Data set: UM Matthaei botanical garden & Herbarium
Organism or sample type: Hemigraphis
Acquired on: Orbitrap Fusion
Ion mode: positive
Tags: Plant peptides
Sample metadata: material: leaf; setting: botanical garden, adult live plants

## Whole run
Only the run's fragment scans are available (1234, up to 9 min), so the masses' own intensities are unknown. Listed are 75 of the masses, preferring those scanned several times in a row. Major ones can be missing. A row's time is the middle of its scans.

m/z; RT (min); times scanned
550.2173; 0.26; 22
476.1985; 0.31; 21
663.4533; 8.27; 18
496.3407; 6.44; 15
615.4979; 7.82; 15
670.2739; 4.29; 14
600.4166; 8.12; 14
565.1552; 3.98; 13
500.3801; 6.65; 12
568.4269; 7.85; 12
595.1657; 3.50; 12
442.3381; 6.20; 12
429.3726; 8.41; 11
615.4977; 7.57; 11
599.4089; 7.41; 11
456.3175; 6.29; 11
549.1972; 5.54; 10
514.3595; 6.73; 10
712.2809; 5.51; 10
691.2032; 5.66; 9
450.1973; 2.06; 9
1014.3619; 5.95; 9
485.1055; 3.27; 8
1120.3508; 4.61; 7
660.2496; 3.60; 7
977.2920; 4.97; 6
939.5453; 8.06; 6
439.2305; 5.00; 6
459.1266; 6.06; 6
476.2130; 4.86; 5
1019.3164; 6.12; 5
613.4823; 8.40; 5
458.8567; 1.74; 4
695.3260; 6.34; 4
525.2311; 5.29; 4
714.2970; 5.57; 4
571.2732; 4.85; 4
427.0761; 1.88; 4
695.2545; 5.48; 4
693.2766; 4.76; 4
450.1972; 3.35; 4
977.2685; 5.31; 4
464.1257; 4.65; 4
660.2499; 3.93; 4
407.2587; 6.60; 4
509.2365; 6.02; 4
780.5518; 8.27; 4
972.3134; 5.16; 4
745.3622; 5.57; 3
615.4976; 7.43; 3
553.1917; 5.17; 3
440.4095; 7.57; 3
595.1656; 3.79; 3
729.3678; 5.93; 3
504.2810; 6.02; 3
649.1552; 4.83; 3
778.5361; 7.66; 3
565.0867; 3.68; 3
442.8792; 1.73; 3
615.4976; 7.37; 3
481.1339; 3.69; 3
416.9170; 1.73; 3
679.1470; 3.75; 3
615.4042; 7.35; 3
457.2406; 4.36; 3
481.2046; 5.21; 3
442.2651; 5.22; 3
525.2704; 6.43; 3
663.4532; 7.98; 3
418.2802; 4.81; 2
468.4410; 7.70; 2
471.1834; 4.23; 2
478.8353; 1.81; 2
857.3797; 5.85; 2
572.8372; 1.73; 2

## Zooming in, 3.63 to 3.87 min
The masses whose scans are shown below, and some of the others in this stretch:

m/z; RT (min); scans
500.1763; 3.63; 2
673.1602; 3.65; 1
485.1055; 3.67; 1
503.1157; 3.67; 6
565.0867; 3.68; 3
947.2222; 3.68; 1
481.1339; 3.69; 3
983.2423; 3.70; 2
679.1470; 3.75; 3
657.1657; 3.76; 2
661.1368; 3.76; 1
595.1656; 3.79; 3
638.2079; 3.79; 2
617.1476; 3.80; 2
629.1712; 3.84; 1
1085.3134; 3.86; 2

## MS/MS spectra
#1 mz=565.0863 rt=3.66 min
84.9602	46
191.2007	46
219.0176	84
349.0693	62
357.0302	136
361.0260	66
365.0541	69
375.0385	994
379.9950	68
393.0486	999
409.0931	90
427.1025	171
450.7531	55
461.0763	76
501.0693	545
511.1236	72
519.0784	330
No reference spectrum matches. Tentative formulas, best first: C24H22ClN2O12+ 0.09. Precursor loses CH2O2 + H2O to 501.0693.

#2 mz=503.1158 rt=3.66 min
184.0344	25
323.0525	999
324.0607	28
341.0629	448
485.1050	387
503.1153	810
C22H24NaO12+; most likely C22H24O12 as [M+Na]+. No structure assigned. (p = 0.95).
Peak formulas, by exact mass: 503.1153 = precursor; 485.1050 = C22H22NaO11+ loss of H2O; 341.0629 = C16H14NaO7+; 323.0525 = C16H12NaO6+

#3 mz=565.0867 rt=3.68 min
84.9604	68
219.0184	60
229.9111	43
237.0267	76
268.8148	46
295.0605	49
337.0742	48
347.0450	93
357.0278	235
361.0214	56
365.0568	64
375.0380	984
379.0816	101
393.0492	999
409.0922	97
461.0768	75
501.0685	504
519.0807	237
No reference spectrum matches. Tentative formulas, best first: C30H17N2O10+ 0.34. Precursor loses CH2O2 to 519.0807.

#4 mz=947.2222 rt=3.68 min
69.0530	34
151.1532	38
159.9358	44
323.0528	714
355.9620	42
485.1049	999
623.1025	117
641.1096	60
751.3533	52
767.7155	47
Tentative composition C44H44NaO22+. (p = 0.85).
Peak formulas, by exact mass: 641.1096 = C28H26NaO16+; 323.0528 = C16H12NaO6+

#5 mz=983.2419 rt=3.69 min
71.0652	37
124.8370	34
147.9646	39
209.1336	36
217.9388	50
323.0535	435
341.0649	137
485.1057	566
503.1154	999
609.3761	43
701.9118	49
Tentative composition C44H48NaO24+. (p = 0.68).
Peak formulas, by exact mass: 485.1057 = C22H22NaO11+; 323.0535 = C16H12NaO6+

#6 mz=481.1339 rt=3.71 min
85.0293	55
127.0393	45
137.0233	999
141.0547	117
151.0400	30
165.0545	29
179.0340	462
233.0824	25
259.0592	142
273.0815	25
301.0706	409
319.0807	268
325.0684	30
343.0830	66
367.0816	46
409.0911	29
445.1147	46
C22H25O12+; most likely C22H24O12 as [M+H]+. No structure assigned. (p = 0.99). Likely class: Flavonoids.
Peak formulas, by exact mass: 445.1147 = C22H21O10+ loss of 2 H2O; 367.0816 = C20H15O7+; 343.0830 = C18H15O7+; 319.0807 = C16H15O7+; 301.0706 = C16H13O6+; 259.0592 = C14H11O5+; 179.0340 = C9H7O4+; 141.0547 = C7H9O3+; 137.0233 = C7H5O3+; 127.0393 = C6H7O3+; 85.0293 = C4H5O2+

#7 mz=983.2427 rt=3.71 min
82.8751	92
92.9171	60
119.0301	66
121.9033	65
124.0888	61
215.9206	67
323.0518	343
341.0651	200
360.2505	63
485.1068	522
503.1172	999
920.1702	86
Comes out with scan 6, and the two masses fit one molecule, C22H24O12, as [M+H]+ there and [2M+Na]+ here. The ion is then C44H48NaO24+.
Peak formulas, by exact mass: 323.0518 = C16H12NaO6+

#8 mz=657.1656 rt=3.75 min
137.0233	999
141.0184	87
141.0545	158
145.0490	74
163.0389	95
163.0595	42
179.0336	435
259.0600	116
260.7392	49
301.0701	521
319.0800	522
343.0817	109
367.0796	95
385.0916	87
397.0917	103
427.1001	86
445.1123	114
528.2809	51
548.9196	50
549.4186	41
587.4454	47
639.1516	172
C28H33O18+; most likely C28H32O18 as [M+H]+. No structure assigned. (p = 0.85).
Peak formulas, by exact mass: 445.1123 = C22H21O10+; 397.0917 = C21H17O8+; 385.0916 = C20H17O8+; 343.0817 = C18H15O7+; 319.0800 = C16H15O7+; 301.0701 = C16H13O6+; 259.0600 = C14H11O5+; 179.0336 = C9H7O4+; 163.0595 = C6H11O5+; 163.0389 = C9H7O3+; 145.0490 = C6H9O4+; 141.0545 = C7H9O3+; 141.0184 = C6H5O4+; 137.0233 = C7H5O3+

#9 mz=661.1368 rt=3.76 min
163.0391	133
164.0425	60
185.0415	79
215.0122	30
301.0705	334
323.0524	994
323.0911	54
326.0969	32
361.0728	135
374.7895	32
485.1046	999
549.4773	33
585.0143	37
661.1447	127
C28H30NaO17+; most likely C28H30O17 as [M+Na]+. No structure assigned. (p = 0.99).
Peak formulas, by exact mass: 661.1447 = precursor; 485.1046 = C22H22NaO11+; 323.0911 = C19H15O5+; 323.0524 = C16H12NaO6+; 301.0705 = C16H13O6+; 185.0415 = C6H10NaO5+; 163.0391 = C9H7O3+

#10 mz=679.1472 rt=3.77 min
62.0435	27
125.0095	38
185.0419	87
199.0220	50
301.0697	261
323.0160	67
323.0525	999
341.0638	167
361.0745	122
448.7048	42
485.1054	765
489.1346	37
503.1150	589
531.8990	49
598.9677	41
Appears at about the same time as scan 8, and the two masses fit one molecule, C28H32O18, as [M+H]+ there and [M+Na]+ here. That would make the ion C28H32NaO18+.
Peak formulas, by exact mass: 503.1150 = C22H24NaO12+; 485.1054 = C22H22NaO11+; 361.0745 = C12H18NaO11+; 341.0638 = C16H14NaO7+; 323.0525 = C16H12NaO6+; 323.0160 = C15H8NaO7+; 199.0220 = C6H8NaO6+; 185.0419 = C6H10NaO5+

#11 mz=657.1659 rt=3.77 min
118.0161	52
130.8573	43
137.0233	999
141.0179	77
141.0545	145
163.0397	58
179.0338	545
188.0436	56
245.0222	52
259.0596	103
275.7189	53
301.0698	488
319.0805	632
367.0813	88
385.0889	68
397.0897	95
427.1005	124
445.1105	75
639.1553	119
C28H33O18+; most likely C28H32O18 as [M+H]+. No structure assigned. (p = 0.86).
Peak formulas, by exact mass: 639.1553 = C28H31O17+ loss of H2O; 367.0813 = C20H15O7+; 319.0805 = C16H15O7+; 301.0698 = C16H13O6+; 259.0596 = C14H11O5+; 179.0338 = C9H7O4+; 163.0397 = C9H7O3+; 141.0545 = C7H9O3+; 141.0179 = C6H5O4+; 137.0233 = C7H5O3+

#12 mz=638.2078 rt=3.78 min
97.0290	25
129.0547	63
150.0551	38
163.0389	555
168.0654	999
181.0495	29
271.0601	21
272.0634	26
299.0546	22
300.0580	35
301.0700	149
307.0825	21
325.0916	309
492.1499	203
The ion is C29H36NO15+. (p = 0.99).
Peak formulas, by exact mass: 492.1499 = C23H26NO11+; 325.0916 = C15H17O8+; 301.0700 = C16H13O6+; 168.0654 = C8H10NO3+; 163.0389 = C9H7O3+; 129.0547 = C6H9O3+

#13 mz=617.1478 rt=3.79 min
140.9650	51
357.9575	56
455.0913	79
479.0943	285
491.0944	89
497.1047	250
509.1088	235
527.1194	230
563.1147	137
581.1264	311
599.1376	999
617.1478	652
Likely Vicenin 2, O=c1cc(-c2ccc(O)cc2)oc2c(C3OC(CO)C(O)C(O)C3O)c(O)c(C3OC(CO)C(O)C(O)C3O)c(O)c12 (C27H30O15, [M+Na]+). (p = 0.82). Likely class: Flavonoids.
Chance of each structure for C27H30O15 [M+Na]+: 0.82 Vicenin 2, O=c1cc(-c2ccc(O)cc2)oc2c(C3OC(CO)C(O)C(O)C3O)c(O)c(C3OC(CO)C(O)C(O)C3O)c(O)c12; 0.04 O=c1c(-c2ccc(O)cc2)coc2c(C3OC(CO)C(O)C(O)C3O)c(O)c(C3OC(CO)C(O)C(O)C3O)c(O)c12; 0.14 not listed
Peak formulas, by exact mass: 617.1478 = precursor; 599.1376 = C27H28NaO14+ loss of H2O; 527.1194 = C26H23O12+; 509.1088 = C26H21O11+; 497.1047 = C23H22NaO11+; 479.0943 = C23H20NaO10+

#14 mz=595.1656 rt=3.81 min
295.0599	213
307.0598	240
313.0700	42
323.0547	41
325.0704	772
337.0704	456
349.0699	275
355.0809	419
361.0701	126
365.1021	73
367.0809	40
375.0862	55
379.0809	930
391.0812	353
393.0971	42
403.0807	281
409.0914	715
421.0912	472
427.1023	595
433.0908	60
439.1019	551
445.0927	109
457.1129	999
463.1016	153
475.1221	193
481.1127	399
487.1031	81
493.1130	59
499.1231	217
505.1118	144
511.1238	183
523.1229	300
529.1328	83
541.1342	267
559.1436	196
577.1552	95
Comes out with scan 13, and together they fit one molecule, C27H30O15, as [M+Na]+ there and [M+H]+ here. C27H30O15, seen as [M+H]+. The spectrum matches Vicenin 2, O=c1cc(-c2ccc(O)cc2)oc2c(C3OC(CO)C(O)C(O)C3O)c(O)c(C3OC(CO)C(O)C(O)C3O)c(O)c12 (MSI level 2). Class: Phenylpropanoids and polyketides > Flavonoids.
Peak formulas, by exact mass: 559.1436 = C27H27O13+ loss of 2 H2O; 541.1342 = C27H25O12+ loss of 3 H2O; 523.1229 = C27H23O11+; 511.1238 = C26H23O11+; 505.1118 = C27H21O10+; 499.1231 = C25H23O11+; 493.1130 = C26H21O10+; 481.1127 = C25H21O10+; 463.1016 = C25H19O9+; 457.1129 = C23H21O10+; 445.0927 = C25H17O8+; 433.0908 = C24H17O8+; 427.1023 = C22H19O9+; 367.0809 = C20H15O7+; 365.1021 = C21H17O6+; 355.0809 = C19H15O7+; 337.0704 = C19H13O6+; 325.0704 = C18H13O6+; 313.0700 = C17H13O6+; 307.0598 = C18H11O5+; 295.0599 = C17H11O5+

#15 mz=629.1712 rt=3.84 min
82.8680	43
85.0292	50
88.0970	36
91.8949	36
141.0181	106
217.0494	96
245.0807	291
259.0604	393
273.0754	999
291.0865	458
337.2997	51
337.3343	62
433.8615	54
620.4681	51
C27H33O17+; most likely C27H32O17 as [M+H]+. No structure assigned. (p = 0.85).
Peak formulas, by exact mass: 291.0865 = C15H15O6+; 273.0754 = C15H13O5+; 259.0604 = C14H11O5+; 245.0807 = C14H13O4+; 217.0494 = C12H9O4+; 141.0181 = C6H5O4+; 85.0292 = C4H5O2+

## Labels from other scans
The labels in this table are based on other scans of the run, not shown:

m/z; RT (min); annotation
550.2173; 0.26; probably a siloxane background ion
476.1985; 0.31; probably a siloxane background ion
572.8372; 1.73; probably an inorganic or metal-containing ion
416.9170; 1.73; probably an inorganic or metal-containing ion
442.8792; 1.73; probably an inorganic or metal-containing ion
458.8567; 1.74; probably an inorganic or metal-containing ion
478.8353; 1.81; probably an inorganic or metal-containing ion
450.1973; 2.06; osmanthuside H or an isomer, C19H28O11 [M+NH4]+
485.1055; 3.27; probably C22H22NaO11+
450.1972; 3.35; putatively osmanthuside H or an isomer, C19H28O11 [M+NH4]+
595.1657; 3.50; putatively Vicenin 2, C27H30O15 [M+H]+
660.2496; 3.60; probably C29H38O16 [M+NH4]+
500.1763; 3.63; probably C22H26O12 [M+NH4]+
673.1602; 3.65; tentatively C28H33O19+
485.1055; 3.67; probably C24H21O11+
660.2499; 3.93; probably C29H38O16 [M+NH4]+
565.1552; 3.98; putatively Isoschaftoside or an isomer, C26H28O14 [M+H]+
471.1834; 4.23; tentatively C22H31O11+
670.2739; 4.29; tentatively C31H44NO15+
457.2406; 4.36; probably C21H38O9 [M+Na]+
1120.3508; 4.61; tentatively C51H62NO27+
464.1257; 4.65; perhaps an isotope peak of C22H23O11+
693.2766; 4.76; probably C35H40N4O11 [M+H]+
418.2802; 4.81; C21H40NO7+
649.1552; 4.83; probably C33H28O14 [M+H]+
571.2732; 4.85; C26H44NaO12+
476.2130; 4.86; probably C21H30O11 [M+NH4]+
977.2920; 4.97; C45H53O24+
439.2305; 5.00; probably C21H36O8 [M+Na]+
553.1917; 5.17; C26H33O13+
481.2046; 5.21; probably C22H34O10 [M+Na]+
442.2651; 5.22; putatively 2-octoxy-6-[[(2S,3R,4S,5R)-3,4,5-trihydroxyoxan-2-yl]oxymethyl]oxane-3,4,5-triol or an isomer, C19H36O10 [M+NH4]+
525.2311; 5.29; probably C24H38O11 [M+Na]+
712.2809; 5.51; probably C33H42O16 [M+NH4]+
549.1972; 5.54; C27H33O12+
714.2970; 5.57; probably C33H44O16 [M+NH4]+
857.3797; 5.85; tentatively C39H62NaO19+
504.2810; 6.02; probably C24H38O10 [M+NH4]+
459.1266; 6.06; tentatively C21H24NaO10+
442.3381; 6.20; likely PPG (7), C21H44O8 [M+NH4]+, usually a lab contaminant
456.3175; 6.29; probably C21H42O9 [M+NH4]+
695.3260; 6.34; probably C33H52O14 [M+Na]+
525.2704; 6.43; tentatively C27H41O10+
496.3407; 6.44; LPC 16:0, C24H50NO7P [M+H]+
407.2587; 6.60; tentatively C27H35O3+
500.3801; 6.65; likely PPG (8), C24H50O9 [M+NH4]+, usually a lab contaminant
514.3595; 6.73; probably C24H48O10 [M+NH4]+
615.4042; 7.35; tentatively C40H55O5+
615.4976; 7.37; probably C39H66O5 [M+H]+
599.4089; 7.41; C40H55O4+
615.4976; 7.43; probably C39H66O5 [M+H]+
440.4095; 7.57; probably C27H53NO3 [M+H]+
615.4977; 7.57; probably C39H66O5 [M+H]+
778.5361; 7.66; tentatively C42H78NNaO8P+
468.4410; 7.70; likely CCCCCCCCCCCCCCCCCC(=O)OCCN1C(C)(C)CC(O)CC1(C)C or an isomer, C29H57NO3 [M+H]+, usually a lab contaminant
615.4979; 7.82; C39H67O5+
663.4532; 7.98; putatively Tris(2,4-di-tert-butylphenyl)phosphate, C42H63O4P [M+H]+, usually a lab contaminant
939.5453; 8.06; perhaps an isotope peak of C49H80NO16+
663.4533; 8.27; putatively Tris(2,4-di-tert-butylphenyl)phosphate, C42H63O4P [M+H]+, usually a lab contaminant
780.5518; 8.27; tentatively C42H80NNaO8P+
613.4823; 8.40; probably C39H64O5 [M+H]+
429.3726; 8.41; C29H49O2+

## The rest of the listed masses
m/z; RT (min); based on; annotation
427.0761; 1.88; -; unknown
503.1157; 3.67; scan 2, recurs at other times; probably C22H24O12 [M+Na]+ (perhaps background, or a peak's tail)
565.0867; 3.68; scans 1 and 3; unknown
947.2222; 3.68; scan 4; tentatively C44H44NaO22+
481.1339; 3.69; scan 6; probably C22H24O12 [M+H]+
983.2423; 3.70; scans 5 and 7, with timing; probably [2M+Na]+ of the molecule that gives 481.1339 (C22H24O12)
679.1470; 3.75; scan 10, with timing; probably [M+Na]+ of the molecule that gives 657.1657 (C28H32O18)
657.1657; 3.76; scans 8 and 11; probably C28H32O18 [M+H]+
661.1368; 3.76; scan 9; probably C28H30O17 [M+Na]+
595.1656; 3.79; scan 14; putatively Vicenin 2, C27H30O15 [M+H]+
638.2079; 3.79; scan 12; C29H36NO15+
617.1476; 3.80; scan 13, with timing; probably [M+Na]+ of the molecule that gives 595.1656 (putatively Vicenin 2)
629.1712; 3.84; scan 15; probably C27H32O17 [M+H]+
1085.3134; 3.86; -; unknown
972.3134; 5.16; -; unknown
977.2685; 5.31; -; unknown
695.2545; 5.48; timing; probably [M+H]+ of the molecule that gives 712.2809 (C33H42O16)
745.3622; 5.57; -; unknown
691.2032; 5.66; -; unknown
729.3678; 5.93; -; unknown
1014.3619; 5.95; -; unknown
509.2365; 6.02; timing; probably [M+Na]+ of the molecule that gives 504.2810 (C24H38O10)
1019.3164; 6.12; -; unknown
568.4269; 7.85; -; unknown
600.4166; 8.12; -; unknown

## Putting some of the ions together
- At 3.69 min, 2 masses probably come from one molecule, C22H24O12: 481.1339 [M+H]+ and 983.2423 [2M+Na]+.
- At 3.76 min, 2 masses probably come from one molecule, C28H32O18: 657.1657 [M+H]+ and 679.1470 [M+Na]+.
- At 3.79 min, 2 masses probably come from one molecule, putatively Vicenin 2 (C27H30O15): 595.1656 [M+H]+ and 617.1476 [M+Na]+.
- At 5.51 min, 2 masses probably come from one molecule, C33H42O16: 712.2809 [M+NH4]+ and 695.2545 [M+H]+.
- At 6.02 min, 2 masses probably come from one molecule, C24H38O10: 504.2810 [M+NH4]+ and 509.2365 [M+Na]+.